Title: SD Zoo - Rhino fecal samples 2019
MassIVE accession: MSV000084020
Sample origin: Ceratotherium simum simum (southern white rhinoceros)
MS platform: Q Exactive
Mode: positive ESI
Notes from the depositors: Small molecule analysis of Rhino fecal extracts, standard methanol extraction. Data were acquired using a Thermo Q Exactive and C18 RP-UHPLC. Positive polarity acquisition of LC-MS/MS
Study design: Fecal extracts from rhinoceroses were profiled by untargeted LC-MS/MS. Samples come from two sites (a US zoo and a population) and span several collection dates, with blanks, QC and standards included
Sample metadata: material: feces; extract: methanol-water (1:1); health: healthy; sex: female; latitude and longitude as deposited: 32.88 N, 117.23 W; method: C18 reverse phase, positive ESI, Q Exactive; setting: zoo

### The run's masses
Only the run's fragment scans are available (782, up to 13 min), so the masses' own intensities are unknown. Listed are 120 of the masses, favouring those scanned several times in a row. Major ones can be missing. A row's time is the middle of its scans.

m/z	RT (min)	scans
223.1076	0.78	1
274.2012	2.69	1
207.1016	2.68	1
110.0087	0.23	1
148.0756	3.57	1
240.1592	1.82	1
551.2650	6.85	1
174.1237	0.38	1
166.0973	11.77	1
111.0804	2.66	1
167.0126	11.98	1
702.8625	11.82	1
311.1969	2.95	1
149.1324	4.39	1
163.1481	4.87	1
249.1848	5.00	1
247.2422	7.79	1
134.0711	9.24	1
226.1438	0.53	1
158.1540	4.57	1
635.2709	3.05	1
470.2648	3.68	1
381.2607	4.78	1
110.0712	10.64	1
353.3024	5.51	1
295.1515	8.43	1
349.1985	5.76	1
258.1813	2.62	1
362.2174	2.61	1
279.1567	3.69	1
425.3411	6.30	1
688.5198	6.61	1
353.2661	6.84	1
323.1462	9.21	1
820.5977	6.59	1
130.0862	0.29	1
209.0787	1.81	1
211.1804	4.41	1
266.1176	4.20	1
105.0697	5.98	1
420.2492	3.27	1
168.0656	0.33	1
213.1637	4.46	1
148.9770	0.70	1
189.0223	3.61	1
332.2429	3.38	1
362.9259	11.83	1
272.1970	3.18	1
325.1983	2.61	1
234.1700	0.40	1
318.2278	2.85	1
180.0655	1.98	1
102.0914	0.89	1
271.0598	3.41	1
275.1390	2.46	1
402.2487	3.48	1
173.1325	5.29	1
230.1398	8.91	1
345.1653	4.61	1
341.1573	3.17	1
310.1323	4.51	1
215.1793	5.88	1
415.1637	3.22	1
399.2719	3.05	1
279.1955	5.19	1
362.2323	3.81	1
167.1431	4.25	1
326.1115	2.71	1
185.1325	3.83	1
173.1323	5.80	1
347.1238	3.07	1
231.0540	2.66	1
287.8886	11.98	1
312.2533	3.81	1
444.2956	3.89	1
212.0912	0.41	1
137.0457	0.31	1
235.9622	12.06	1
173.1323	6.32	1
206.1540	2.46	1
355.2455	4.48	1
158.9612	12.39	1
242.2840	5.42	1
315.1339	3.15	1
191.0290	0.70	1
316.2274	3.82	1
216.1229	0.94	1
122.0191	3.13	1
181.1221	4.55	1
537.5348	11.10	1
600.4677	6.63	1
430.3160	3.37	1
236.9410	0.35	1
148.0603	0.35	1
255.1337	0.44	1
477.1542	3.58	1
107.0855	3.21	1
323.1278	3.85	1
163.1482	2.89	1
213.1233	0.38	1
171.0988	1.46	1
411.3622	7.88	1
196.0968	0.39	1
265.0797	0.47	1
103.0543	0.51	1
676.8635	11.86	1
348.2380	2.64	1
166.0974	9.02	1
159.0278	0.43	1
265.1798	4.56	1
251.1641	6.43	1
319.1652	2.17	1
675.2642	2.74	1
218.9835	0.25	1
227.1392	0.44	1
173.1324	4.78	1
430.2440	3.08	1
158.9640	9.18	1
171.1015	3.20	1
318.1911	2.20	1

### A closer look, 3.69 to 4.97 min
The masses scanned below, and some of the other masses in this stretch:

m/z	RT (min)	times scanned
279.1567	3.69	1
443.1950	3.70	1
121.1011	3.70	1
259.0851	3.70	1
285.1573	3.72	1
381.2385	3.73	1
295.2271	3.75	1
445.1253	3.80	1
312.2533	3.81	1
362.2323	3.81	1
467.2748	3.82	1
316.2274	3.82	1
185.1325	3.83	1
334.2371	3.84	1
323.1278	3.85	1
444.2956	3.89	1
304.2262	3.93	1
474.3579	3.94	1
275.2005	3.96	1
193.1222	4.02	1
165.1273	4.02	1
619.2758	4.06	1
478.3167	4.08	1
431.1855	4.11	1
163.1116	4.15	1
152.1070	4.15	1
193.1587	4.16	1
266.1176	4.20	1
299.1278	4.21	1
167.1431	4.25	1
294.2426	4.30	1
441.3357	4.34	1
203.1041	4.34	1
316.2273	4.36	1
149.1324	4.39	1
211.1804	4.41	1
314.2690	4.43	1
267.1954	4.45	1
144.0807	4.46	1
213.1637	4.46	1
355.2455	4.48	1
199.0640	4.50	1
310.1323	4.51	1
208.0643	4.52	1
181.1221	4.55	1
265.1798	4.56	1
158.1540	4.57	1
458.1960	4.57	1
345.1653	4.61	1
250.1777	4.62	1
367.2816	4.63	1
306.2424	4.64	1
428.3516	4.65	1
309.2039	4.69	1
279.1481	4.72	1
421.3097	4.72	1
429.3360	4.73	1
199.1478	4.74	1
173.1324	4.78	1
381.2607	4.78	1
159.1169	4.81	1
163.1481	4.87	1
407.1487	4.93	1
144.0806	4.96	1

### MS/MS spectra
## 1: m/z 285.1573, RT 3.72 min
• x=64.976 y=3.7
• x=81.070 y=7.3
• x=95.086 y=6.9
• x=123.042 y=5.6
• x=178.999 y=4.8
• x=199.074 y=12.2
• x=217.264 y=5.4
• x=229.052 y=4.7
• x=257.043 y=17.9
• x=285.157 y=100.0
By mass alone: 95.086 C7H11+, 81.070 C6H9+.

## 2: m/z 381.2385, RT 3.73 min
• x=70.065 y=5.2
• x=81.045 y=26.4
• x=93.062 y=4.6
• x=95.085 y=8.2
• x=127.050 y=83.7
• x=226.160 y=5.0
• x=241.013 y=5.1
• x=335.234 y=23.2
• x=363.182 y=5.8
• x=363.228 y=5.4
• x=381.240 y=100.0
Best ion formula, uncertain: C20H33N2O5+. (p = 0.88).
Fragment ions:
  70.065 C4H8N+
  81.045 C4H5N2+
  95.085 C7H11+
  127.050 C5H7N2O2+
  335.234 C19H31N2O3+ loss of CH2O2
  363.228 C20H31N2O4+ loss of H2O
  381.240 C20H33N2O5+ precursor

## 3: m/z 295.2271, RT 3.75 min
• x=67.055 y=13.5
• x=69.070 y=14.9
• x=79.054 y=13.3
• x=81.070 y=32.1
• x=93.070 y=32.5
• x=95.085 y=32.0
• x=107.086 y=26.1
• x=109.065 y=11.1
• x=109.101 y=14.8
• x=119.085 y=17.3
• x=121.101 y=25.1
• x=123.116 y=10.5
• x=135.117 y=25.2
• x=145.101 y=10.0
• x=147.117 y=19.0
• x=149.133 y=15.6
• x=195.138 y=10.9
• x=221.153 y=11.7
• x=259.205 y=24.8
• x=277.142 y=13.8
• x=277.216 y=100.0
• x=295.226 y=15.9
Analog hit: FA 18:2;O3 | [M+H-2H2O]+ | delta +2.0157 | +H2. (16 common, 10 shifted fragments) That gives C18H31O3+. The formula is firmer than the structure.
Fragment ions:
  67.055 C5H7+
  69.070 C5H9+
  79.054 C6H7+
  81.070 C6H9+
  93.070 C7H9+
  95.085 C7H11+
  107.086 C8H11+
  109.065 C7H9O+
  109.101 C8H13+
  119.085 C9H11+
  121.101 C9H13+
  123.116 C9H15+
  135.117 C10H15+
  145.101 C11H13+
  147.117 C11H15+
  149.133 C11H17+
  259.205 C18H27O+ loss of 2 H2O
  277.216 C18H29O2+ loss of H2O
  295.226 C18H31O3+ precursor

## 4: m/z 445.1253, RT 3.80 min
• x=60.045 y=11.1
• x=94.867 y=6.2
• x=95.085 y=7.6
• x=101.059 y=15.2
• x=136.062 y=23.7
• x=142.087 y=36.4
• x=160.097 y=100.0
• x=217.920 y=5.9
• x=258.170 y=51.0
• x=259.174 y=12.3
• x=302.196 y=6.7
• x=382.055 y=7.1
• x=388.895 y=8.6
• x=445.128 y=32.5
By mass alone: 160.097 C7H14NO3+, 142.087 C7H12NO2+, 136.062 C5H6N5+, 101.059 C5H9O2+, 60.045 C2H6NO+. Possible markers: 136.062 (protonated adenine).

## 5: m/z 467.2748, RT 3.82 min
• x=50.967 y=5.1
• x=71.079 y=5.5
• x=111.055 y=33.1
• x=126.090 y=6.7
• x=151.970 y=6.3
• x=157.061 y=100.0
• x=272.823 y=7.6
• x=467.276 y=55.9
Best ion formula, uncertain: C24H39N2O7+. This ion alone may not settle the call. (p = 0.70).
Fragment ions:
  111.055 C5H7N2O+
  157.061 C6H9N2O3+
  467.276 C24H39N2O7+ precursor

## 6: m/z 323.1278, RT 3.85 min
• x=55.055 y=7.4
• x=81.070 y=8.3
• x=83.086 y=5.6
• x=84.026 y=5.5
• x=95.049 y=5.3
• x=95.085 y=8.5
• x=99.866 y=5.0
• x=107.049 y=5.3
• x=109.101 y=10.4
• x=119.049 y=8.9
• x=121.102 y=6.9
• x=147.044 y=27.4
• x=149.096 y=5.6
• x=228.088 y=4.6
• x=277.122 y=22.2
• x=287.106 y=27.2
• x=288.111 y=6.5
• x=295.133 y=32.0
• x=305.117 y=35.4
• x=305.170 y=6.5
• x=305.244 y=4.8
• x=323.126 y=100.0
The ion is C20H19O4+. (p = 1.00).
Fragment ions:
  55.055 C4H7+
  81.070 C6H9+
  83.086 C6H11+
  95.049 C6H7O+
  95.085 C7H11+
  107.049 C7H7O+
  109.101 C8H13+
  119.049 C8H7O+
  121.102 C9H13+
  147.044 C9H7O2+
  149.096 C10H13O+
  277.122 C19H17O2+ loss of CH2O2
  287.106 C20H15O2+ loss of 2 H2O
  295.133 C19H19O3+ loss of CO
  305.117 C20H17O3+ loss of H2O
  323.126 C20H19O4+ precursor

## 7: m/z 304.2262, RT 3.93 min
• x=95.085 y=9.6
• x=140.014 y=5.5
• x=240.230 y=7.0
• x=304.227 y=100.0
The ion is C19H30NO2+. A better scan would help confirm this.

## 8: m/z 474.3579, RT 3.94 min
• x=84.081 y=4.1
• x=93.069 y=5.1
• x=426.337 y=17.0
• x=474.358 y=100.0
The ion is C29H48NO4+. (p = 0.94).
Fragment ions:
  84.081 C5H10N+
  93.069 C7H9+
  426.337 C28H44NO2+ loss of CH4O2
  474.358 C29H48NO4+ precursor

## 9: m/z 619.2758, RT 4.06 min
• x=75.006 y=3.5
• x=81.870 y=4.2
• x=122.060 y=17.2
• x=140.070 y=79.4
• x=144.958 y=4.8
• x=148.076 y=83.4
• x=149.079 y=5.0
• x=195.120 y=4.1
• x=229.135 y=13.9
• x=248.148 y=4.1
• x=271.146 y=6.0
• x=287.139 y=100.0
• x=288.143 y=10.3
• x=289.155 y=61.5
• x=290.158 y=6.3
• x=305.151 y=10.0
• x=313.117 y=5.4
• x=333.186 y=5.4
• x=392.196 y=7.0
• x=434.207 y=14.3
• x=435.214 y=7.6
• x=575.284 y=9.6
Likely formula C33H38N4O8 ([M+H]+, ion C33H39N4O8+). (p = 0.90).
Structure candidates for C33H38N4O8 [M+H]+, most likely first:
  C=CC1=C(C)C(Cc2[nH]c(C3c4[nH]c(CC5NC(=O)C(C)=C5CCO)c(C)c4C(=O)C3C(=O)O)c(CCC(=O)O)c2C)NC1=O (in silico), p=19%
  none of these, p=81%
Fragment ions:
  122.060 C7H8NO+
  140.070 C7H10NO2+
  148.076 C9H10NO+
  229.135 C14H17N2O+
  287.139 C16H19N2O3+
  289.155 C16H21N2O3+
  392.196 C23H26N3O3+
  434.207 C25H28N3O4+

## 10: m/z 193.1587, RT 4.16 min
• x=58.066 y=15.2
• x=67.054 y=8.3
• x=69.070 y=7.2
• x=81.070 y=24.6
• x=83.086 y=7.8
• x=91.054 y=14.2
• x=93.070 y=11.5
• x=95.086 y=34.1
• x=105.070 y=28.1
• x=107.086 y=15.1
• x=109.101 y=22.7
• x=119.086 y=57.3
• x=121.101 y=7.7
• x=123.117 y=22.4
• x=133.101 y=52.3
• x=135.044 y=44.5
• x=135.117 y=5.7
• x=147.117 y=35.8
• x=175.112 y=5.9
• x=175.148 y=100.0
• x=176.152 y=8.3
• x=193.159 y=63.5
Likely formula C13H20O ([M+H]+, ion C13H21O+). (p = 0.80).
Fragment ions:
  67.054 C5H7+
  69.070 C5H9+
  81.070 C6H9+
  83.086 C6H11+
  91.054 C7H7+
  93.070 C7H9+
  95.086 C7H11+ loss of C6H10O
  105.070 C8H9+ loss of C5H12O
  107.086 C8H11+ loss of C5H10O
  109.101 C8H13+ loss of C5H8O
  119.086 C9H11+ loss of C4H10O
  121.101 C9H13+ loss of C4H8O
  123.117 C9H15+ loss of C4H6O
  133.101 C10H13+ loss of C3H8O
  135.117 C10H15+ loss of C3H6O
  147.117 C11H15+ loss of C2H6O
  175.148 C13H19+ loss of H2O
  193.159 C13H21O+ precursor

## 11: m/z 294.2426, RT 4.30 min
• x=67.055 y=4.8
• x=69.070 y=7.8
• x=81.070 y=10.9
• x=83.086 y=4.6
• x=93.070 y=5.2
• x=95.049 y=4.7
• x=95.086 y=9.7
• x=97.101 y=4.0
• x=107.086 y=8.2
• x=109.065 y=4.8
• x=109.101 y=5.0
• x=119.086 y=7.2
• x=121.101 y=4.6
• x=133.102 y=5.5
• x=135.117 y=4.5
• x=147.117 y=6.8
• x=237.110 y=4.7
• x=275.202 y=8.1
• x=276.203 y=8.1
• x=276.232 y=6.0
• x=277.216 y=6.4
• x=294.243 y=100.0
The ion is C18H32NO2+. (p = 1.00).
Fragment ions:
  67.055 C5H7+
  69.070 C5H9+
  81.070 C6H9+
  83.086 C6H11+
  93.070 C7H9+
  95.049 C6H7O+
  95.086 C7H11+
  97.101 C7H13+
  107.086 C8H11+
  109.065 C7H9O+
  109.101 C8H13+
  119.086 C9H11+
  121.101 C9H13+
  133.102 C10H13+
  135.117 C10H15+
  147.117 C11H15+
  276.232 C18H30NO+ loss of H2O
  277.216 C18H29O2+ loss of NH3
  294.243 C18H32NO2+ precursor

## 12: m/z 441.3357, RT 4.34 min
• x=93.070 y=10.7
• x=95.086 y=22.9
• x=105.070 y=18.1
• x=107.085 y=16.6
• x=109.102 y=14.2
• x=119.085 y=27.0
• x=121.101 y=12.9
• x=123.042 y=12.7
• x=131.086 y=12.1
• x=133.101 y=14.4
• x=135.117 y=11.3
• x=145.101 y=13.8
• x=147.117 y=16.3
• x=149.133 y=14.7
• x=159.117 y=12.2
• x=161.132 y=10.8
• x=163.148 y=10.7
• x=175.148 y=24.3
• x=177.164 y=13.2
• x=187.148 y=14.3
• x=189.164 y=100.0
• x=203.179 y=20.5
The ion is C29H45O3+. (p = 1.00).
Fragment ions:
  93.070 C7H9+
  95.086 C7H11+
  105.070 C8H9+
  107.085 C8H11+
  109.102 C8H13+
  119.085 C9H11+
  121.101 C9H13+
  131.086 C10H11+
  133.101 C10H13+
  135.117 C10H15+
  145.101 C11H13+
  147.117 C11H15+
  149.133 C11H17+
  159.117 C12H15+
  161.132 C12H17+
  163.148 C12H19+
  175.148 C13H19+
  177.164 C13H21+
  187.148 C14H19+
  189.164 C14H21+
  203.179 C15H23+

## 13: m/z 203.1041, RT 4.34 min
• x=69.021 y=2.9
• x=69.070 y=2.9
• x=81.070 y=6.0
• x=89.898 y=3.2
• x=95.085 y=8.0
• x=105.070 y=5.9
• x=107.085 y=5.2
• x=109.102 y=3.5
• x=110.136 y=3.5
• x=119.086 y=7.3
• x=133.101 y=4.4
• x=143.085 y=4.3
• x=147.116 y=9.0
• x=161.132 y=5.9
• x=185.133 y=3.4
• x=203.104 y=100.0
The ion is C11H16NaO2+. (p = 0.91).
Fragment ions:
  69.070 C5H9+
  81.070 C6H9+
  95.085 C7H11+
  105.070 C8H9+ loss of C3H7NaO2
  107.085 C8H11+ loss of C3H5NaO2
  109.102 C8H13+ loss of C3H3NaO2
  119.086 C9H11+ loss of C2H5NaO2
  133.101 C10H13+ loss of CH3NaO2
  143.085 C11H11+
  203.104 C11H16NaO2+ precursor

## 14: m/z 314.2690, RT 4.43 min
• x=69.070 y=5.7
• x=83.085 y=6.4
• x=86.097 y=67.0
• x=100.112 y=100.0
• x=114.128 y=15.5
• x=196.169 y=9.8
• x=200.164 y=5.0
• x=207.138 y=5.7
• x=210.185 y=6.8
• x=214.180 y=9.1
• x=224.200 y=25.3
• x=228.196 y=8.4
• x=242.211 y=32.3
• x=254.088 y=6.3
The ion is C18H36NO3+. (p = 1.00).
Fragment ions:
  69.070 C5H9+
  83.085 C6H11+
  86.097 C5H12N+
  100.112 C6H14N+
  114.128 C7H16N+
  196.169 C12H22NO+
  200.164 C11H22NO2+
  210.185 C13H24NO+
  214.180 C12H24NO2+
  224.200 C14H26NO+ loss of C4H10O2
  228.196 C13H26NO2+ loss of C5H10O
  242.211 C14H28NO2+ loss of C4H8O

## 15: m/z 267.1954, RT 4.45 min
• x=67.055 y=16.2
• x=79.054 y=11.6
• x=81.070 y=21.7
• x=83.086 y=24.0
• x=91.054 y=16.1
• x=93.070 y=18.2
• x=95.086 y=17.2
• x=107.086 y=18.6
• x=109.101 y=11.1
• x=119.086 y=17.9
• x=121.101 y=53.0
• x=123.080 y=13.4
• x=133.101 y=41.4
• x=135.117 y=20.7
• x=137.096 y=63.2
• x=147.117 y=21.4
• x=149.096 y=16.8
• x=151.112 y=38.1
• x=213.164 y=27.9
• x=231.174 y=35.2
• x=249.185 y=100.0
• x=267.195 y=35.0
The ion is C16H27O3+. (p = 1.00).
Fragment ions:
  67.055 C5H7+
  79.054 C6H7+
  81.070 C6H9+
  83.086 C6H11+
  91.054 C7H7+
  93.070 C7H9+
  95.086 C7H11+
  107.086 C8H11+
  109.101 C8H13+
  119.086 C9H11+
  121.101 C9H13+
  123.080 C8H11O+
  133.101 C10H13+
  135.117 C10H15+
  137.096 C9H13O+
  147.117 C11H15+
  149.096 C10H13O+
  151.112 C10H15O+
  213.164 C16H21+ loss of 3 H2O
  231.174 C16H23O+ loss of 2 H2O
  249.185 C16H25O2+ loss of H2O
  267.195 C16H27O3+ precursor

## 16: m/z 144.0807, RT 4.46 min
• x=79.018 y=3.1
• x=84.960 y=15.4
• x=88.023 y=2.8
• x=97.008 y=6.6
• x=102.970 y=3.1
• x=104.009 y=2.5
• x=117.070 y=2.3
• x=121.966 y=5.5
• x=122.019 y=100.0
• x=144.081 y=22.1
Best ion formula, uncertain: C10H10N+. The call may need more than this one scan. Much of the strong signal is not assigned to this ion.

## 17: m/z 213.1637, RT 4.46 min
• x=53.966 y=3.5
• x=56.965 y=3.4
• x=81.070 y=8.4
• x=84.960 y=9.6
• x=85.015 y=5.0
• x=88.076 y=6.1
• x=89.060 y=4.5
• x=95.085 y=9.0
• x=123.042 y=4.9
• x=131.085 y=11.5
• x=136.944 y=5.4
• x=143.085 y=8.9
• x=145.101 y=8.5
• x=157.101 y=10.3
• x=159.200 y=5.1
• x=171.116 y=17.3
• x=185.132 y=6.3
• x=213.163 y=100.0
The ion is C16H21+. (p = 0.98).
Fragment ions:
  81.070 C6H9+
  95.085 C7H11+
  131.085 C10H11+ loss of C6H10
  143.085 C11H11+ loss of C5H10
  145.101 C11H13+ loss of C5H8
  157.101 C12H13+ loss of C4H8
  171.116 C13H15+ loss of C3H6
  185.132 C14H17+ loss of C2H4
  213.163 C16H21+ precursor

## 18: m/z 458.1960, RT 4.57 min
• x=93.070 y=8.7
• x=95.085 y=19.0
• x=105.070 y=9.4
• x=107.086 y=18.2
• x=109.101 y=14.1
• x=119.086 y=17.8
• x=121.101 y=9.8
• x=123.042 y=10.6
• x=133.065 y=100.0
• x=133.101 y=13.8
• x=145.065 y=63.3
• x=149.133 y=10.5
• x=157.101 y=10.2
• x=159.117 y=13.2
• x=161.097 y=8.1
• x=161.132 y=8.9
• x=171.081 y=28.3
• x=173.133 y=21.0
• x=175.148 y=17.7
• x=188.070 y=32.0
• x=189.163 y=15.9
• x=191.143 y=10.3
Candidate ion formulas, none certain: C28H28NO5+, score 0.83. Top candidate: [M+H]+ of C28H27NO5. Assuming C28H28NO5+: assigned ions: 191.143 C13H19O+, 188.070 C11H10NO2+, 175.148 C13H19+, 173.133 C13H17+, 171.081 C12H11O+, 161.132 C12H17+, 159.117 C12H15+, 157.101 C12H13+, 149.133 C11H17+, 145.065 C10H9O+, 133.101 C10H13+, 133.065 C9H9O+, 121.101 C9H13+, 119.086 C9H11+, 109.101 C8H13+, 107.086 C8H11+, 105.070 C8H9+, 95.085 C7H11+, 93.070 C7H9+.

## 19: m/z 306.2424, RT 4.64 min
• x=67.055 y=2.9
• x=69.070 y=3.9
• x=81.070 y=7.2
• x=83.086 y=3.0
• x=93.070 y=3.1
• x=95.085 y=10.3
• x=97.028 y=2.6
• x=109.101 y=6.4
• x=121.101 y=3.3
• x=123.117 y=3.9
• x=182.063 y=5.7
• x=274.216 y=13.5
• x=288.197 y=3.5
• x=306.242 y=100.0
The ion is C19H32NO2+. (p = 0.93).
Fragment ions:
  67.055 C5H7+
  69.070 C5H9+
  81.070 C6H9+
  83.086 C6H11+
  93.070 C7H9+
  95.085 C7H11+
  97.028 C5H5O2+
  109.101 C8H13+
  121.101 C9H13+
  123.117 C9H15+
  274.216 C18H28NO+ loss of CH4O
  306.242 C19H32NO2+ precursor

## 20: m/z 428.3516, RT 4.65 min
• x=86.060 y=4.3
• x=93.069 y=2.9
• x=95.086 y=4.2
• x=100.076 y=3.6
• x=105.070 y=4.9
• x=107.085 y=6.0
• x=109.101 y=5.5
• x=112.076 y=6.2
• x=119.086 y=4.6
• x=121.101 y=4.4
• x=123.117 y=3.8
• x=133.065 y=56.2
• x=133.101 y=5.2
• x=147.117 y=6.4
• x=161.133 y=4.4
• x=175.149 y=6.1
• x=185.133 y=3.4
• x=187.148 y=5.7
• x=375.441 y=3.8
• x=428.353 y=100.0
The ion is C28H46NO2+. (p = 0.99).
Fragment ions:
  86.060 C4H8NO+
  93.069 C7H9+
  95.086 C7H11+
  100.076 C5H10NO+
  105.070 C8H9+
  107.085 C8H11+
  109.101 C8H13+
  112.076 C6H10NO+
  119.086 C9H11+
  121.101 C9H13+
  123.117 C9H15+
  133.065 C9H9O+
  133.101 C10H13+
  147.117 C11H15+
  161.133 C12H17+
  175.149 C13H19+
  185.133 C14H17+
  187.148 C14H19+
  428.353 C28H46NO2+ precursor

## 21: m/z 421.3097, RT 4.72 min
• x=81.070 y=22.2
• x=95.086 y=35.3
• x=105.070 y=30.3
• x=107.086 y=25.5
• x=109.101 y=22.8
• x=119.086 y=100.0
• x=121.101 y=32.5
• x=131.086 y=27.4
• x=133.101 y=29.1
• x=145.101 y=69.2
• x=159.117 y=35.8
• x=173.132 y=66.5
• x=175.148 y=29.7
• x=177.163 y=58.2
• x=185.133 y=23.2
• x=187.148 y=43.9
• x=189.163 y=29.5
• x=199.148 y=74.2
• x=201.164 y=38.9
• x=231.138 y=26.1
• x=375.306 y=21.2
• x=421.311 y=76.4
The ion is C29H41O2+. (p = 0.99).
Fragment ions:
  81.070 C6H9+
  95.086 C7H11+
  105.070 C8H9+
  107.086 C8H11+
  109.101 C8H13+
  119.086 C9H11+
  121.101 C9H13+
  131.086 C10H11+
  133.101 C10H13+
  145.101 C11H13+
  159.117 C12H15+
  173.132 C13H17+
  175.148 C13H19+
  177.163 C13H21+
  185.133 C14H17+
  187.148 C14H19+
  189.163 C14H21+
  199.148 C15H19+
  201.164 C15H21+
  231.138 C15H19O2+
  421.311 C29H41O2+ precursor

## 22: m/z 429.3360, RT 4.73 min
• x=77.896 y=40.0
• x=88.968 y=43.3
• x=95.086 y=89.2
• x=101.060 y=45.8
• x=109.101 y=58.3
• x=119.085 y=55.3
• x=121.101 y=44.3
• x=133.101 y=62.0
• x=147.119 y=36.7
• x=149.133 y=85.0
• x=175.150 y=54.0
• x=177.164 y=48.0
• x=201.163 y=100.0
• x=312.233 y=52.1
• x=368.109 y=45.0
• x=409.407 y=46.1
Best ion formula, uncertain: C28H45O3+. (p = 0.90).
Fragment ions:
  95.086 C7H11+
  101.060 C5H9O2+
  109.101 C8H13+
  119.085 C9H11+
  121.101 C9H13+
  133.101 C10H13+
  149.133 C11H17+
  177.164 C13H21+
  201.163 C15H21+

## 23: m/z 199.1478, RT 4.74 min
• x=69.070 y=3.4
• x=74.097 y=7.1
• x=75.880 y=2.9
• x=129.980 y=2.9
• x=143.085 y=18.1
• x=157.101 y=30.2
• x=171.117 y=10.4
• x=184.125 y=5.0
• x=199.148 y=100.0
The ion is C15H19+. (p = 1.00).
Fragment ions:
  69.070 C5H9+
  143.085 C11H11+ loss of C4H8
  157.101 C12H13+ loss of C3H6
  171.117 C13H15+ loss of C2H4
  184.125 C14H16+•
  199.148 C15H19+ precursor

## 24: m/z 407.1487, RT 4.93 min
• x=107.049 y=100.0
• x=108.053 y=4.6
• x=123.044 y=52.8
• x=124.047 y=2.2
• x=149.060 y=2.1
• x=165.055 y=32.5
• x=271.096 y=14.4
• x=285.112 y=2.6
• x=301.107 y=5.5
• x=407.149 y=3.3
Best ion formula, uncertain: C24H23O6+. (p = 0.78).
Fragment ions:
  107.049 C7H7O+
  123.044 C7H7O2+
  165.055 C9H9O3+
  271.096 C16H15O4+
  301.107 C17H17O5+
  407.149 C24H23O6+ precursor

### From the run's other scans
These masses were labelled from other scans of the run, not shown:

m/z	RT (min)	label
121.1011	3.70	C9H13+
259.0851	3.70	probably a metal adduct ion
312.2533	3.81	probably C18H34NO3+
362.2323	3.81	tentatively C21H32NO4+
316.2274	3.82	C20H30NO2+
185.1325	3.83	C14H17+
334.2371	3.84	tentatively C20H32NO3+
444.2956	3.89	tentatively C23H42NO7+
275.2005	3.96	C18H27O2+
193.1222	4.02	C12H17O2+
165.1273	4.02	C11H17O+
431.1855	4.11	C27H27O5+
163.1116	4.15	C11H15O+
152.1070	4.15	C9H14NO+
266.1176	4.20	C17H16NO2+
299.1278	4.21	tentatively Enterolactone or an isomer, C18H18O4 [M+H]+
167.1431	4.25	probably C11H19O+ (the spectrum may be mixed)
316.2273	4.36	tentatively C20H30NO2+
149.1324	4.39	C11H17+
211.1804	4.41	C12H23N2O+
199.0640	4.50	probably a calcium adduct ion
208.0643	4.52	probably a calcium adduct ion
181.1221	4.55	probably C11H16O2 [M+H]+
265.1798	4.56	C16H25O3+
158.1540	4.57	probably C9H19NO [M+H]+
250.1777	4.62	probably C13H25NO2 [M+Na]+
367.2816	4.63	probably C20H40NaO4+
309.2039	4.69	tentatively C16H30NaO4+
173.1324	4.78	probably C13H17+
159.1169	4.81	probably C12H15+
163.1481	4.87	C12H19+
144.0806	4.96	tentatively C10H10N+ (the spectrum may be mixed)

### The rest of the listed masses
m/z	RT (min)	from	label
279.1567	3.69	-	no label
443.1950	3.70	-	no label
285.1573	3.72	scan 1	no label
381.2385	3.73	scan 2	tentatively C20H33N2O5+
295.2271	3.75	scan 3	C18H31O3+
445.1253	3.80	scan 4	no label
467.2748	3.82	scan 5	tentatively C24H39N2O7+
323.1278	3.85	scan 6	C20H19O4+
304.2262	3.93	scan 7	probably C19H30NO2+
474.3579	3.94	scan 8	C29H48NO4+
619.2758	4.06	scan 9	probably C33H38N4O8 [M+H]+
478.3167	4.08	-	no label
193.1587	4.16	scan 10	probably C13H20O [M+H]+
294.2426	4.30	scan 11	C18H32NO2+
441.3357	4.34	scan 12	C29H45O3+
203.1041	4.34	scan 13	C11H16NaO2+
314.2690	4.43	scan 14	C18H36NO3+
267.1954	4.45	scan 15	C16H27O3+
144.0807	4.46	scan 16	tentatively C10H10N+ (the spectrum may be mixed)
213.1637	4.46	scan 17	C16H21+
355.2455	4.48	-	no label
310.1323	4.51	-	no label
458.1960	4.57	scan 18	no label
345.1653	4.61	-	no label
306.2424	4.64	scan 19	C19H32NO2+
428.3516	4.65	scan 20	C28H46NO2+
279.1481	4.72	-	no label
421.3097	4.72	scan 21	C29H41O2+
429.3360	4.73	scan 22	tentatively C28H45O3+
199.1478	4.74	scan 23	C15H19+
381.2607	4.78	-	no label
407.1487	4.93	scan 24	tentatively C24H23O6+